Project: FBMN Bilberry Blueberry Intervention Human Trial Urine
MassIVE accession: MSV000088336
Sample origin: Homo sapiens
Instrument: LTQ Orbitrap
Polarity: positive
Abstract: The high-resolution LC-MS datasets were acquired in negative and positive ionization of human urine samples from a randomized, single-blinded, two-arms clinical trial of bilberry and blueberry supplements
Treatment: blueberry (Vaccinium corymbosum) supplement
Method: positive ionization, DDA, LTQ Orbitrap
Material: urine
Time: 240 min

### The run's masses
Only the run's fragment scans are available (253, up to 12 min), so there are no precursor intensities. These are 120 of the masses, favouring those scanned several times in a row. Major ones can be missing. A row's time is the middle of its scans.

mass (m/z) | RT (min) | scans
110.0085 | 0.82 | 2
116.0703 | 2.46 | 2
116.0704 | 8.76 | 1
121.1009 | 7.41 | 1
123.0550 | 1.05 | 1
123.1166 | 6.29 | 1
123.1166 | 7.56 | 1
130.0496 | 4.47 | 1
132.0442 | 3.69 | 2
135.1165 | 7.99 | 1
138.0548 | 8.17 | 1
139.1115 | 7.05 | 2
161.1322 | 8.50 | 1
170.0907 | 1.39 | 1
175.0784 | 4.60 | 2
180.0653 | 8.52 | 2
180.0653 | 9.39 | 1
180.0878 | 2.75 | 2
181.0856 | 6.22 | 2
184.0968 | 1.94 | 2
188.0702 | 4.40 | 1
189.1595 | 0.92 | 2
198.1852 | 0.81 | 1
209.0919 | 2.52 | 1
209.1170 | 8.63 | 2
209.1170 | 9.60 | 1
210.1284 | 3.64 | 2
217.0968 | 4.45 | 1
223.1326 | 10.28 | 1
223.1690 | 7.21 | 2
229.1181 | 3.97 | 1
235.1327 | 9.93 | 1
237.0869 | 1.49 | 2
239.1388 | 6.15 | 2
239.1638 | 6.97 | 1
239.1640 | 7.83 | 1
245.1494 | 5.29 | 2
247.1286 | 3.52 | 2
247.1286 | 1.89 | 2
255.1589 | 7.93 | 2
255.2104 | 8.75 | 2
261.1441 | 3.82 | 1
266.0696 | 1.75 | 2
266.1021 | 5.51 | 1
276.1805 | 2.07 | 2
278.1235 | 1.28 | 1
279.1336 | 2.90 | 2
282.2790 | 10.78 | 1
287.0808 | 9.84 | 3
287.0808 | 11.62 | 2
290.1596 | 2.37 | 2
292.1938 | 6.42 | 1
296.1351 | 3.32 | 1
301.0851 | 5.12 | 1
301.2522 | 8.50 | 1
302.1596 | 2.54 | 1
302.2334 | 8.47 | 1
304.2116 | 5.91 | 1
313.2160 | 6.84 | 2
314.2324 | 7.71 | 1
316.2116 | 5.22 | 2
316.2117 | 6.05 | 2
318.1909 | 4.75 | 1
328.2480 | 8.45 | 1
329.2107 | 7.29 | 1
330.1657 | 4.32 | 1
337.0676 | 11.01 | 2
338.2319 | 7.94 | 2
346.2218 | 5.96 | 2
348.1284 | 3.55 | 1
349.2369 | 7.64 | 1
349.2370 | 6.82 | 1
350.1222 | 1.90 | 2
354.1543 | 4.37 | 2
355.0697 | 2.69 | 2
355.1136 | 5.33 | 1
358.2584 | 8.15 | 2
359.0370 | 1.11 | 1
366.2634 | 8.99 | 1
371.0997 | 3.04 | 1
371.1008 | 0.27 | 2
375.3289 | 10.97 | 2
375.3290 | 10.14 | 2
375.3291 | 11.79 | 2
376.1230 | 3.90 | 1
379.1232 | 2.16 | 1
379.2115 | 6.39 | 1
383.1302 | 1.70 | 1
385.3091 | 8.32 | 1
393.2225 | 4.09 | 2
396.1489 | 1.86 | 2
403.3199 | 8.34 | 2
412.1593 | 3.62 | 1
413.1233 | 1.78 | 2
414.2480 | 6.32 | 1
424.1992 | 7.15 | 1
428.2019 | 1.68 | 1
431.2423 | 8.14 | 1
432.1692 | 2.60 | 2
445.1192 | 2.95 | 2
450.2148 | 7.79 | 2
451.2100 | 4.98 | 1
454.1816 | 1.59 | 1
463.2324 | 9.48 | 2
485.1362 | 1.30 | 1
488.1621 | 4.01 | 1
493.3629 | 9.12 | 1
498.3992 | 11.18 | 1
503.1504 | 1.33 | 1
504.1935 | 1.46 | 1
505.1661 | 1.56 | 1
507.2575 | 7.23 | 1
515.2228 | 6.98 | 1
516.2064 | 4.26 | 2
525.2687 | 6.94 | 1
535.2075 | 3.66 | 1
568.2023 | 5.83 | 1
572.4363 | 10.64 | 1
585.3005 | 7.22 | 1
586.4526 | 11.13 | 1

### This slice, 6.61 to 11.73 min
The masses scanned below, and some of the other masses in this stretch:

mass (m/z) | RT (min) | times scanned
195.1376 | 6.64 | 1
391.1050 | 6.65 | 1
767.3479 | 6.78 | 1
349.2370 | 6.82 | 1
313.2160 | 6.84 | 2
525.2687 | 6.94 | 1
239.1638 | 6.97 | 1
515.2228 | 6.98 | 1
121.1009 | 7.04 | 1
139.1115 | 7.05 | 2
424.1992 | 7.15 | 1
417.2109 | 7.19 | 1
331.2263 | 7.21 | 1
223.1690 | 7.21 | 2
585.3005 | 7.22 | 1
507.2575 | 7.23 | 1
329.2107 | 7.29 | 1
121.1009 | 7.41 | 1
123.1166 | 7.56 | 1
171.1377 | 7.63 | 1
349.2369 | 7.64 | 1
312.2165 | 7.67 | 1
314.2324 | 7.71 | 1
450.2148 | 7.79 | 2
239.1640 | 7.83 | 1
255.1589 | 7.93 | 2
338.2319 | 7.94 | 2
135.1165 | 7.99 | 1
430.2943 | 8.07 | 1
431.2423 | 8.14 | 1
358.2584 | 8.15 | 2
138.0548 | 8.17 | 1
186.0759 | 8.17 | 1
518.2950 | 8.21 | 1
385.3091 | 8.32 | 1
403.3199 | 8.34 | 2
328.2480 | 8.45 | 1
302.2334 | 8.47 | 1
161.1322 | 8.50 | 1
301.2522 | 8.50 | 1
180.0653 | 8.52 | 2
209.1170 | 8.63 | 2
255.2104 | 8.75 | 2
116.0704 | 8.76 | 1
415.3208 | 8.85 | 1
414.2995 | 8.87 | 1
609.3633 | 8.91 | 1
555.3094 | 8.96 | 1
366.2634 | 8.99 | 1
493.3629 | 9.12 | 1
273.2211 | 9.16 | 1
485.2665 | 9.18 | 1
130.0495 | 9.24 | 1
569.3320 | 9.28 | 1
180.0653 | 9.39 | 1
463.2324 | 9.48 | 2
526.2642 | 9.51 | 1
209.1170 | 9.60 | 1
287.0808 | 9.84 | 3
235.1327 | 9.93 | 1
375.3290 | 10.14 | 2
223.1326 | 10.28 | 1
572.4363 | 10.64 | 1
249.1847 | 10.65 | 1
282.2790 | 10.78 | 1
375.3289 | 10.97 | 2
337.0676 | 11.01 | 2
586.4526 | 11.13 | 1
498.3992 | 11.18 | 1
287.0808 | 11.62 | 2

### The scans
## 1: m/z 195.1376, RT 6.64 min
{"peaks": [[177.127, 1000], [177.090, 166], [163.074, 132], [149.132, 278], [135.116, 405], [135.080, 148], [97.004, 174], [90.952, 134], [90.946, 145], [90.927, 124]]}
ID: Ion formula C12H19O2+; adduct and structure open.
Assigned peaks: 135.080 C9H11O+ (loss of C3H8O) | 135.116 C10H15+ (loss of C2H4O2) | 149.132 C11H17+ (loss of CH2O2) | 177.127 C12H17O+ (loss of H2O)

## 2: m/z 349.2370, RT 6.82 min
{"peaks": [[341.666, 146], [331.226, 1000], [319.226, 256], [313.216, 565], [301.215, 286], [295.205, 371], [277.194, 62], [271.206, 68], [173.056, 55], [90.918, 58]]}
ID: Likely formula C21H32O4 ([M+H]+, ion C21H33O4+). Class: Steroids and steroid derivatives.
Assigned peaks: 271.206 C19H27O+ (loss of C2H6O3) | 277.194 C21H25+ | 295.205 C21H27O+ (loss of 3 H2O) | 301.215 C20H29O2+ (loss of CH4O2) | 313.216 C21H29O2+ (loss of 2 H2O) | 319.226 C20H31O3+ (loss of CH2O) | 331.226 C21H31O3+ (loss of H2O)
Ranked candidates for C21H32O4 [M+H]+: 0.32 Alfadolone, CC12CC(=O)C3C(CCC4CC(O)CCC43C)C1CCC2C(=O)CO | 0.16 CC(=O)C1(O)CCC2C3CCC4CC(O)CCC4(C)C3C(=O)CC21C | 0.09 3,17,20-trihydroxy-pregn-5-en-11-one, CC(O)C1(O)CCC2C3CC=C4CC(O)CCC4(C)C3C(=O)CC21C | 0.43 other

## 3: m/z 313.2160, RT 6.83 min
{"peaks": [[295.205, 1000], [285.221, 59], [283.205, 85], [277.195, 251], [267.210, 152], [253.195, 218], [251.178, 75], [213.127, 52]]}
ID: Comes out with scan 2, and the two masses fit one molecule, C21H32O4, as [M+H]+ there and [M+H-2H2O]+ here. The ion is then C21H29O2+.
Assigned peaks: 213.127 C15H17O+ | 251.178 C19H23+ (loss of C2H6O2) | 253.195 C19H25+ (loss of C2H4O2) | 267.210 C20H27+ (loss of CH2O2) | 277.195 C21H25+ (loss of 2 H2O) | 283.205 C20H27O+ (loss of CH2O) | 285.221 C20H29O+ (loss of CO) | 295.205 C21H27O+ (loss of H2O)

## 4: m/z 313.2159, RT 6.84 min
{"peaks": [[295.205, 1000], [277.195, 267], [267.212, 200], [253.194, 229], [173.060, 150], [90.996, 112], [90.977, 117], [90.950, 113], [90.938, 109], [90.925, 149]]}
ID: Comes out with scan 2, and the two masses fit one molecule, C21H32O4, as [M+H]+ there and [M+H-2H2O]+ here. The ion is then C21H29O2+.
Assigned peaks: 173.060 C11H9O2+ | 253.194 C19H25+ (loss of C2H4O2) | 277.195 C21H25+ (loss of 2 H2O) | 295.205 C21H27O+ (loss of H2O)
Ranked candidates: 0.23 6beta-hydroxyprogesterone, CC(=O)C1CCC2C3CC(O)C4=CC(=O)CCC4(C)C3CCC12C as [M+H-H2O]+ | 0.03 CC(=O)C1CCC2C3=CC=C4CC(O)CCC4(C)C3=CCC12C as [M+H]+ | 0.74 other

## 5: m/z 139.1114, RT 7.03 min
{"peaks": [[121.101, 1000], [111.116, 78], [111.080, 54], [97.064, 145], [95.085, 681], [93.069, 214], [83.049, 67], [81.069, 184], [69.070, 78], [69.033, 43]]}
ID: Ion formula C9H15O+; adduct and structure open.
Assigned peaks: 69.033 C4H5O+ (loss of C5H10) | 69.070 C5H9+ (loss of C4H6O) | 81.069 C6H9+ (loss of C3H6O) | 83.049 C5H7O+ (loss of C4H8) | 93.069 C7H9+ (loss of C2H6O) | 95.085 C7H11+ (loss of C2H4O) | 97.064 C6H9O+ (loss of C3H6) | 111.080 C7H11O+ (loss of C2H4) | 111.116 C8H15+ (loss of CO) | 121.101 C9H13+ (loss of H2O)

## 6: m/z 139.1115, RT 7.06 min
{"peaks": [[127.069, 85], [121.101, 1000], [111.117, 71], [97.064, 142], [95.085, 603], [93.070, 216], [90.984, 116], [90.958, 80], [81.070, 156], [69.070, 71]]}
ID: Ion formula C9H15O+; adduct and structure open.
Assigned peaks: 69.070 C5H9+ (loss of C4H6O) | 81.070 C6H9+ (loss of C3H6O) | 93.070 C7H9+ (loss of C2H6O) | 95.085 C7H11+ (loss of C2H4O) | 97.064 C6H9O+ (loss of C3H6) | 111.117 C8H15+ (loss of CO) | 121.101 C9H13+ (loss of H2O)

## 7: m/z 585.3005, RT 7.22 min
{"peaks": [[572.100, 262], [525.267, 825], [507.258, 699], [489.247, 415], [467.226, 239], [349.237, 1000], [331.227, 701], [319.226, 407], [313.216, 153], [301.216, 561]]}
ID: Ranked ion formulas (unconfirmed): C28H45N2O11+, score 0.24.

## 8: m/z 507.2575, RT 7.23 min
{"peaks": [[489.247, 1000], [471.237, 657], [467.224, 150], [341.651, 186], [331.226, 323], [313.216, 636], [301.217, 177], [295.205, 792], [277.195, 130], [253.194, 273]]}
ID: Ion formula probably C27H39O9+.
Assigned peaks: 253.194 C19H25+ | 277.195 C21H25+ | 295.205 C21H27O+ | 301.217 C20H29O2+ | 313.216 C21H29O2+ | 331.226 C21H31O3+ | 471.237 C27H35O7+ (loss of 2 H2O) | 489.247 C27H37O8+ (loss of H2O)

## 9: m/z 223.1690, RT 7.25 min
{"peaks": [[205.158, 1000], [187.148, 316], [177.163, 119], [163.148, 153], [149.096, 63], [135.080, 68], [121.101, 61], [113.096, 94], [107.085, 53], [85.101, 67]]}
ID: Likely formula C14H22O2 ([M+H]+, ion C14H23O2+).
Assigned peaks: 85.101 C6H13+ | 107.085 C8H11+ | 113.096 C7H13O+ | 121.101 C9H13+ | 135.080 C9H11O+ (loss of C5H12O) | 149.096 C10H13O+ (loss of C4H10O) | 163.148 C12H19+ (loss of C2H4O2) | 177.163 C13H21+ (loss of CH2O2) | 187.148 C14H19+ (loss of 2 H2O) | 205.158 C14H21O+ (loss of H2O)

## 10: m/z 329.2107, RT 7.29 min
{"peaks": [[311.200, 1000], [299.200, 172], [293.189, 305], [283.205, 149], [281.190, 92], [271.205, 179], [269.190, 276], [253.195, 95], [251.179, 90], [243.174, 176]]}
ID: Likely formula C21H28O3 ([M+H]+, ion C21H29O3+). Class: Steroids and steroid derivatives.
Assigned peaks: 243.174 C17H23O+ (loss of C4H6O2) | 251.179 C19H23+ (loss of C2H6O3) | 253.195 C19H25+ (loss of C2H4O3) | 269.190 C19H25O+ (loss of C2H4O2) | 271.205 C19H27O+ (loss of C2H2O2) | 281.190 C20H25O+ (loss of CH4O2) | 283.205 C20H27O+ (loss of CH2O2) | 293.189 C21H25O+ (loss of 2 H2O) | 299.200 C20H27O2+ (loss of CH2O) | 311.200 C21H27O2+ (loss of H2O)
Ranked candidates for C21H28O3 [M+H]+: 0.10 CC12CCC(=O)C=C1CCC1C2CCC2(C)C1CCC21OCC1=O | 0.03 CC12CCC=CC1=CCC1C2C(=O)CC2(C)C(C(=O)CO)CCC12 | 0.87 other

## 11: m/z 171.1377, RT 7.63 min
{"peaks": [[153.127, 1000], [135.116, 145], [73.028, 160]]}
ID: Likely formula C10H18O2 ([M+H]+, ion C10H19O2+). Class: Lactones.
Assigned peaks: 73.028 C3H5O2+ (loss of C7H14) | 135.116 C10H15+ (loss of 2 H2O) | 153.127 C10H17O+ (loss of H2O)

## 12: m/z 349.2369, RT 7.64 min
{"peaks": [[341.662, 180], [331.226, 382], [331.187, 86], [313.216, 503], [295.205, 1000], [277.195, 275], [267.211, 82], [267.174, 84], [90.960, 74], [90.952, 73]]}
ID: Likely formula C21H32O4 ([M+H]+, ion C21H33O4+). Class: Steroids and steroid derivatives.
Assigned peaks: 267.174 C19H23O+ | 267.211 C20H27+ | 277.195 C21H25+ | 295.205 C21H27O+ (loss of 3 H2O) | 313.216 C21H29O2+ (loss of 2 H2O) | 331.226 C21H31O3+ (loss of H2O)

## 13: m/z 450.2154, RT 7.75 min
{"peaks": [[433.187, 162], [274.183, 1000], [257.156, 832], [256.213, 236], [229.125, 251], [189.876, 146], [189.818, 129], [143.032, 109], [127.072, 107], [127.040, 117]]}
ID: Losses from the precursor: NH3 to 433.187, C6H8O6 to 274.183.

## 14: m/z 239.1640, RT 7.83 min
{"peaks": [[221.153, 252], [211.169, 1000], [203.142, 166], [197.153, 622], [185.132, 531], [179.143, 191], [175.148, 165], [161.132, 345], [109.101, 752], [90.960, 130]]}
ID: Ion formula C14H23O3+; adduct and structure open.
Assigned peaks: 109.101 C8H13+ | 161.132 C12H17+ (loss of C2H6O3) | 175.148 C13H19+ (loss of CH2O2 + H2O) | 179.143 C12H19O+ (loss of C2H4O2) | 185.132 C14H17+ (loss of 3 H2O) | 197.153 C12H21O2+ (loss of C2H2O) | 203.142 C14H19O+ (loss of 2 H2O) | 211.169 C13H23O2+ (loss of CO) | 221.153 C14H21O2+ (loss of H2O)

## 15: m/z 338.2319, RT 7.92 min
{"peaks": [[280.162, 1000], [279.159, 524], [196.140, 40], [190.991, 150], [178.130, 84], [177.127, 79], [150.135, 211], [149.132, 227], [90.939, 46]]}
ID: Ion formula probably C19H32NO4+. Much of the strong signal is not assigned to this ion.

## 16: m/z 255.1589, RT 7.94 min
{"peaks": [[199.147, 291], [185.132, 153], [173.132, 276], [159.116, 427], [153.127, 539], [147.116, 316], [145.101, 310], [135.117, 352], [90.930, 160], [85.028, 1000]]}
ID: Ion formula probably C14H23O4+.
Assigned peaks: 85.028 C4H5O2+ | 135.117 C10H15+ | 145.101 C11H13+ | 147.116 C11H15+ | 153.127 C10H17O+ | 159.116 C12H15+ | 173.132 C13H17+

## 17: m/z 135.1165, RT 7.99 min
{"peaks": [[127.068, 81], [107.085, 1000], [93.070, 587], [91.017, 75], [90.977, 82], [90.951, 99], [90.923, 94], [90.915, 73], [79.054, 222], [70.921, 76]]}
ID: Ion formula C10H15+; adduct and structure open.
Assigned peaks: 79.054 C6H7+ (loss of C4H8) | 93.070 C7H9+ (loss of C3H6) | 107.085 C8H11+ (loss of C2H4)

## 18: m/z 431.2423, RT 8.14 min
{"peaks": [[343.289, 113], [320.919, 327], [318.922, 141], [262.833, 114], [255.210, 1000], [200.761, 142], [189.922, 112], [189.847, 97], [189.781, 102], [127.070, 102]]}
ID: Ion formula probably C25H35O6+. Much of the strong signal is not assigned to this ion.

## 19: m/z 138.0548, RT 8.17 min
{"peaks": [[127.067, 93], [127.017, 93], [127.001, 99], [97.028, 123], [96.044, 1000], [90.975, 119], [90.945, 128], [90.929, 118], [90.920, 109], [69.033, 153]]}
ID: Ion formula C7H8NO2+; adduct and structure open.
Assigned peaks: 69.033 C4H5O+ (loss of C3H3NO) | 96.044 C5H6NO+ (loss of C2H2O) | 97.028 C5H5O2+ (loss of C2H3N)

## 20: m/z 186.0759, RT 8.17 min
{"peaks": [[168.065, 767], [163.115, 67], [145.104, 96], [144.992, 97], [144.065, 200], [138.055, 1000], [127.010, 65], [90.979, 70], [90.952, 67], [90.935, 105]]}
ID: Likely formula C8H11NO4 ([M+H]+, ion C8H12NO4+).
Assigned peaks: 138.055 C7H8NO2+ (loss of CH4O2) | 144.065 C6H10NO3+ (loss of C2H2O) | 168.065 C8H10NO3+ (loss of H2O)

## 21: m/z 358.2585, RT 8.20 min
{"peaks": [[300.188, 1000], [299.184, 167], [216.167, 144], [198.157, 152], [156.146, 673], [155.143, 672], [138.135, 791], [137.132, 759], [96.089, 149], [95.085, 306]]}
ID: Ion formula probably C19H36NO5+. A better scan would help confirm this. Much of the strong signal is not assigned to this ion.

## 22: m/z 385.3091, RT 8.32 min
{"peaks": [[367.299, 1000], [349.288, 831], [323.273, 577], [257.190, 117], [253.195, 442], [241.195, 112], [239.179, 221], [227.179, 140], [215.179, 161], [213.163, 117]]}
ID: Ion formula probably C26H41O2+.
Assigned peaks: 213.163 C16H21+ | 215.179 C16H23+ | 227.179 C17H23+ | 239.179 C18H23+ | 241.195 C18H25+ | 253.195 C19H25+ | 257.190 C18H25O+ | 323.273 C24H35+ (loss of C2H6O2) | 349.288 C26H37+ (loss of 2 H2O) | 367.299 C26H39O+ (loss of H2O)

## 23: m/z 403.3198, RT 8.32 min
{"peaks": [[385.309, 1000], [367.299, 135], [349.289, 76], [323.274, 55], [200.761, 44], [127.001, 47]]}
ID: Likely formula C26H42O3 ([M+H]+, ion C26H43O3+).
Assigned peaks: 349.289 C26H37+ (loss of 3 H2O) | 367.299 C26H39O+ (loss of 2 H2O) | 385.309 C26H41O2+ (loss of H2O)
Ranked candidates for C26H42O3 [M+H]+: 0.34 CC(=O)C12CCCCC1CC1C3CC(C)C4(O)CC(O)CCC4(C)C3CCC12C | 0.17 CC(CCCC(C)(C)O)C1CCC2C(=CC=C3CC(O)CCC3=O)CCCC21C | 0.04 27-nor-22R-hydroxy-5alpha-cholestan-3,6-dione, CCCCC(O)C(C)C1CCC2C3CC(=O)C4CC(=O)CCC4(C)C3CCC12C | 0.45 other

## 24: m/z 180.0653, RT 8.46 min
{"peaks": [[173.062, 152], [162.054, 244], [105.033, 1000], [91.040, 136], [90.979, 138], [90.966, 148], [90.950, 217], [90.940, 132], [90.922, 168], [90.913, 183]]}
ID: [M+H]+ of C9H9NO3; best candidate, uncertain: Hippuric acid, O=C(O)CNC(=O)c1ccccc1.

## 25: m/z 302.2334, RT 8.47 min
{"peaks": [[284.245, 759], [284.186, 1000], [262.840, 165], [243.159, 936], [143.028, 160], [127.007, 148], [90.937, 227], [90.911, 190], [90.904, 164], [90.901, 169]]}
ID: Losses from the precursor: C3H9N to 243.159.

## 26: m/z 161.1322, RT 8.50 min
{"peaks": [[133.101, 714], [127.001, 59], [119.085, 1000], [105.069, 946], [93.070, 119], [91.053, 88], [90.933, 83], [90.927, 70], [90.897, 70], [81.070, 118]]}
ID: Ion formula C12H17+; adduct and structure open.
Assigned peaks: 81.070 C6H9+ (loss of C6H8) | 91.053 C7H7+ (loss of C5H10) | 93.070 C7H9+ (loss of C5H8) | 105.069 C8H9+ (loss of C4H8) | 119.085 C9H11+ (loss of C3H6) | 133.101 C10H13+ (loss of C2H4)
Ranked candidates for C12H18O [M+H-H2O]+: 0.26 1-ethenyl-2-methyl-5-prop-1-en-2-ylcyclohex-2-en-1-ol, C=CC1(O)CC(C(=C)C)CC=C1C | 0.18 CC1(C)C2CC=C(C3(O)CC3)C1C2 | 0.07 3-(6,6-dimethyl-2-bicyclo[3.1.1]hept-2-enyl)prop-2-en-1-ol, CC1(C)C2CC=C(C=CCO)C1C2 | 0.07 2-ethenyl-6-ethylidenebicyclo[2.2.2]octan-2-ol, C=CC1(O)CC2CCC1C(=CC)C2 | 0.42 other

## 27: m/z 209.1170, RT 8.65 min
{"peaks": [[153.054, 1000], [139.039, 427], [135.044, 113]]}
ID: Ion formula C12H17O3+; adduct and structure open.
Assigned peaks: 135.044 C8H7O2+ (loss of C4H10O) | 139.039 C7H7O3+ (loss of C5H10) | 153.054 C8H9O3+ (loss of C4H8)

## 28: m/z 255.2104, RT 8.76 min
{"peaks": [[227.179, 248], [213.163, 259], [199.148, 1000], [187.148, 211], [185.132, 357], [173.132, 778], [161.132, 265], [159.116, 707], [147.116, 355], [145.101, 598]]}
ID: Ion formula C19H27+; adduct and structure open.
Assigned peaks: 145.101 C11H13+ | 147.116 C11H15+ | 159.116 C12H15+ (loss of C7H12) | 161.132 C12H17+ (loss of C7H10) | 173.132 C13H17+ (loss of C6H10) | 185.132 C14H17+ (loss of C5H10) | 187.148 C14H19+ (loss of C5H8) | 199.148 C15H19+ (loss of C4H8) | 213.163 C16H21+ (loss of C3H6) | 227.179 C17H23+ (loss of C2H4)

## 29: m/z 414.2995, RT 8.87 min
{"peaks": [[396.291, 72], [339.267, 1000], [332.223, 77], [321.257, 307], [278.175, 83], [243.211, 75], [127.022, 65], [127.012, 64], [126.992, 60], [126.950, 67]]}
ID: Ion formula C26H40NO3+; adduct and structure open. Class: Steroids and steroid derivatives.
Assigned peaks: 278.175 C16H24NO3+ | 321.257 C24H33+ (loss of C2H7NO3) | 339.267 C24H35O+ (loss of C2H5NO2)

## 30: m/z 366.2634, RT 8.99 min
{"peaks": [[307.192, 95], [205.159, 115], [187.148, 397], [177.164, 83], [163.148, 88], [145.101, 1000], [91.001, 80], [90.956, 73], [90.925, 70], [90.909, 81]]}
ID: Ion formula probably C21H36NO4+.
Assigned peaks: 145.101 C11H13+ | 163.148 C12H19+ | 177.164 C13H21+ | 187.148 C14H19+ | 205.159 C14H21O+

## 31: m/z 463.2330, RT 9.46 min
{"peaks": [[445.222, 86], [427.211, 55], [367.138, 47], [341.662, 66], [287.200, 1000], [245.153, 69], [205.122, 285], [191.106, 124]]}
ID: Ion formula C25H35O8+; adduct and structure open.
Assigned peaks: 191.106 C12H15O2+ | 205.122 C13H17O2+ | 245.153 C16H21O2+ | 287.200 C19H27O2+ | 367.138 C18H23O8+ (loss of C7H12) | 427.211 C25H31O6+ (loss of 2 H2O) | 445.222 C25H33O7+ (loss of H2O)

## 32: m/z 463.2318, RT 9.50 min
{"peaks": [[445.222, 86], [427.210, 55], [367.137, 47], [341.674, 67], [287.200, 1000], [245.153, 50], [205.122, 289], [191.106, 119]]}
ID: Ion formula C25H35O8+; adduct and structure open.
Assigned peaks: 191.106 C12H15O2+ | 205.122 C13H17O2+ | 245.153 C16H21O2+ | 287.200 C19H27O2+ | 367.137 C18H23O8+ (loss of C7H12) | 427.210 C25H31O6+ (loss of 2 H2O) | 445.222 C25H33O7+ (loss of H2O)

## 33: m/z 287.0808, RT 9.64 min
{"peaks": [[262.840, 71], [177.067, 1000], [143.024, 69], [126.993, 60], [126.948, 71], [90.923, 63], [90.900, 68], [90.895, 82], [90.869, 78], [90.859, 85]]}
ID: Ion formula probably C9H21O6P2+.
Assigned peaks: 177.067 C7H14O3P+
Ranked candidates for C9H20O6P2 [M+H]+: 0.38 CCC1(COP(C)(=O)OC)COP(C)(=O)OC1 | 0.62 other

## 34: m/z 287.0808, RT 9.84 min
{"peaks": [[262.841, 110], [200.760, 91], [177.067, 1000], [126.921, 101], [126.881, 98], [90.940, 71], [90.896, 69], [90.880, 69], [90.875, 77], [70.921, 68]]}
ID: Likely formula C9H20O6P2 ([M+H]+, ion C9H21O6P2+). A better scan would help confirm this.
Assigned peaks: 177.067 C7H14O3P+
Ranked candidates for C9H20O6P2 [M+H]+: 0.31 CCC1(COP(C)(=O)OC)COP(C)(=O)OC1 | 0.69 other

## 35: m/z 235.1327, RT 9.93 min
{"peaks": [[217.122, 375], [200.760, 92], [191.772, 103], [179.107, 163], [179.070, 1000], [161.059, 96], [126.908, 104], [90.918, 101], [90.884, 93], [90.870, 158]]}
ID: Ion formula C14H19O3+; adduct and structure open.
Assigned peaks: 161.059 C10H9O2+ (loss of C4H10O) | 179.070 C10H11O3+ (loss of C4H8) | 179.107 C11H15O2+ (loss of C3H4O) | 217.122 C14H17O2+ (loss of H2O)

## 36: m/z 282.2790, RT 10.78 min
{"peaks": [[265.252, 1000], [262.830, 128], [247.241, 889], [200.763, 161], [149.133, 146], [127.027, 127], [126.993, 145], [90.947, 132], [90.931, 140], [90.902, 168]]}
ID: Ion formula C18H36NO+; adduct and structure open.
Assigned peaks: 149.133 C11H17+ | 247.241 C18H31+ (loss of H2O + NH3) | 265.252 C18H33O+ (loss of NH3)

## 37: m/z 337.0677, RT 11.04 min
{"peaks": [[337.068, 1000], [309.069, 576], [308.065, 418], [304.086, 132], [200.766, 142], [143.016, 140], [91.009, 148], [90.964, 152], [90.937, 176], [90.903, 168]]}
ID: Ion formula probably C17H14NaO6+.

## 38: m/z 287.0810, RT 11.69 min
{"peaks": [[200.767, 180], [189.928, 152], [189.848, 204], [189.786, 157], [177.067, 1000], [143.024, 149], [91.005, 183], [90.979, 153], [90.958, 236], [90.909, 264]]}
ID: Ion formula probably C9H21O6P2+. A better scan would help confirm this. Much of the strong signal is not assigned to this ion.

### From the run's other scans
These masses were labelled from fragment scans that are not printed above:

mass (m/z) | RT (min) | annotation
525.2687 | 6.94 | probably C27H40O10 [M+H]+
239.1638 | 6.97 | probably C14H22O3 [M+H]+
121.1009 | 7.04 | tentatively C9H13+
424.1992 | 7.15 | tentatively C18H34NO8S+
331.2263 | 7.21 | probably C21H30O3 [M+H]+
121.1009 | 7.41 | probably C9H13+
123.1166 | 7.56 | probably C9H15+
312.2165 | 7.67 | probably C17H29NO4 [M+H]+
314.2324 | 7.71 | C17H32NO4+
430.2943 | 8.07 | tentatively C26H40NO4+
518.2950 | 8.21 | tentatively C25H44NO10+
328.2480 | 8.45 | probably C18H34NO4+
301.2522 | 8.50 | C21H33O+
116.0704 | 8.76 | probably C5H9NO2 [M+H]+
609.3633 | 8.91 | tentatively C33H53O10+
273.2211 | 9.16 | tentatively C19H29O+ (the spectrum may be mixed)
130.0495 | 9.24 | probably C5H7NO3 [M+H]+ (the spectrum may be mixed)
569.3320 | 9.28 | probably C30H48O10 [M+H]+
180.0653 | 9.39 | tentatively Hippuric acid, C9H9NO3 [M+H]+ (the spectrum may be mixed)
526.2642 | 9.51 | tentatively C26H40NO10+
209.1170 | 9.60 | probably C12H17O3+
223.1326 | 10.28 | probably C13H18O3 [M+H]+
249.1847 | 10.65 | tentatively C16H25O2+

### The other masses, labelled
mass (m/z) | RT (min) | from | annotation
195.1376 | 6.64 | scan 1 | C12H19O2+
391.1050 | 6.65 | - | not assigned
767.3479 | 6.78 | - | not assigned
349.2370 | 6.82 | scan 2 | probably C21H32O4 [M+H]+
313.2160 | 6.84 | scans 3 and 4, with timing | probably [M+H-2H2O]+ of the molecule that gives 349.2370 (C21H32O4)
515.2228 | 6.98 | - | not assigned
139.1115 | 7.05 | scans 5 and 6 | C9H15O+
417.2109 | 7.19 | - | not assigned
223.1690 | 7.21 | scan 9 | probably C14H22O2 [M+H]+
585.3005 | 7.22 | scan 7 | not assigned
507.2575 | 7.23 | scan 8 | tentatively C27H39O9+
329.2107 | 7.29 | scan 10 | probably C21H28O3 [M+H]+
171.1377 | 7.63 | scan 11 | probably C10H18O2 [M+H]+
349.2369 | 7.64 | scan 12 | probably C21H32O4 [M+H]+
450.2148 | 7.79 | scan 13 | not assigned
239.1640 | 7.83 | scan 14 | C14H23O3+
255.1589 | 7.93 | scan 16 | tentatively C14H23O4+
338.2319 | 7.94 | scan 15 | tentatively C19H32NO4+ (the spectrum may be mixed)
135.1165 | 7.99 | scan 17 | C10H15+
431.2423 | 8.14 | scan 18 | tentatively C25H35O6+ (the spectrum may be mixed)
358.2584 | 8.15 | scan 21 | tentatively C19H36NO5+ (the spectrum may be mixed)
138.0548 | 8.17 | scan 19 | C7H8NO2+
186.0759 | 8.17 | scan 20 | probably C8H11NO4 [M+H]+
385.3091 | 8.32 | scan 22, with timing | probably [M+H-H2O]+ of the molecule that gives 403.3199 (C26H42O3)
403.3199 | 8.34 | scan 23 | probably C26H42O3 [M+H]+
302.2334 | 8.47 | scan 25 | not assigned
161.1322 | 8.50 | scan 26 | C12H17+
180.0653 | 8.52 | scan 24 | tentatively Hippuric acid, C9H9NO3 [M+H]+
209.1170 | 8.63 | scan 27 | C12H17O3+
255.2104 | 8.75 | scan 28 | C19H27+
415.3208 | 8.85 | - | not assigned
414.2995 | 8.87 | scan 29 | C26H40NO3+
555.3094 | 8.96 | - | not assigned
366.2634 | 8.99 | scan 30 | tentatively C21H36NO4+
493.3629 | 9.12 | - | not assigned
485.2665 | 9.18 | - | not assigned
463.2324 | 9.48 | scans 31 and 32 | C25H35O8+
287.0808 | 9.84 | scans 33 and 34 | probably C9H20O6P2 [M+H]+
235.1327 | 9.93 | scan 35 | C14H19O3+
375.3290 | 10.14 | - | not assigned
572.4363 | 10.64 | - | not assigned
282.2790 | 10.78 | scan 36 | C18H36NO+
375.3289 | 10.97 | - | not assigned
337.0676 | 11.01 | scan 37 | tentatively C17H14NaO6+
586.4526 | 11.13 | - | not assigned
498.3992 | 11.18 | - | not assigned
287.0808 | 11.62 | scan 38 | tentatively C9H21O6P2+ (the spectrum may be mixed)

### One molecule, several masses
- At 6.82 min, 2 masses probably come from one molecule, C21H32O4: 349.2370 [M+H]+ and 313.2160 [M+H-2H2O]+.
- At 8.34 min, 2 masses probably come from one molecule, C26H42O3: 403.3199 [M+H]+ and 385.3091 [M+H-H2O]+.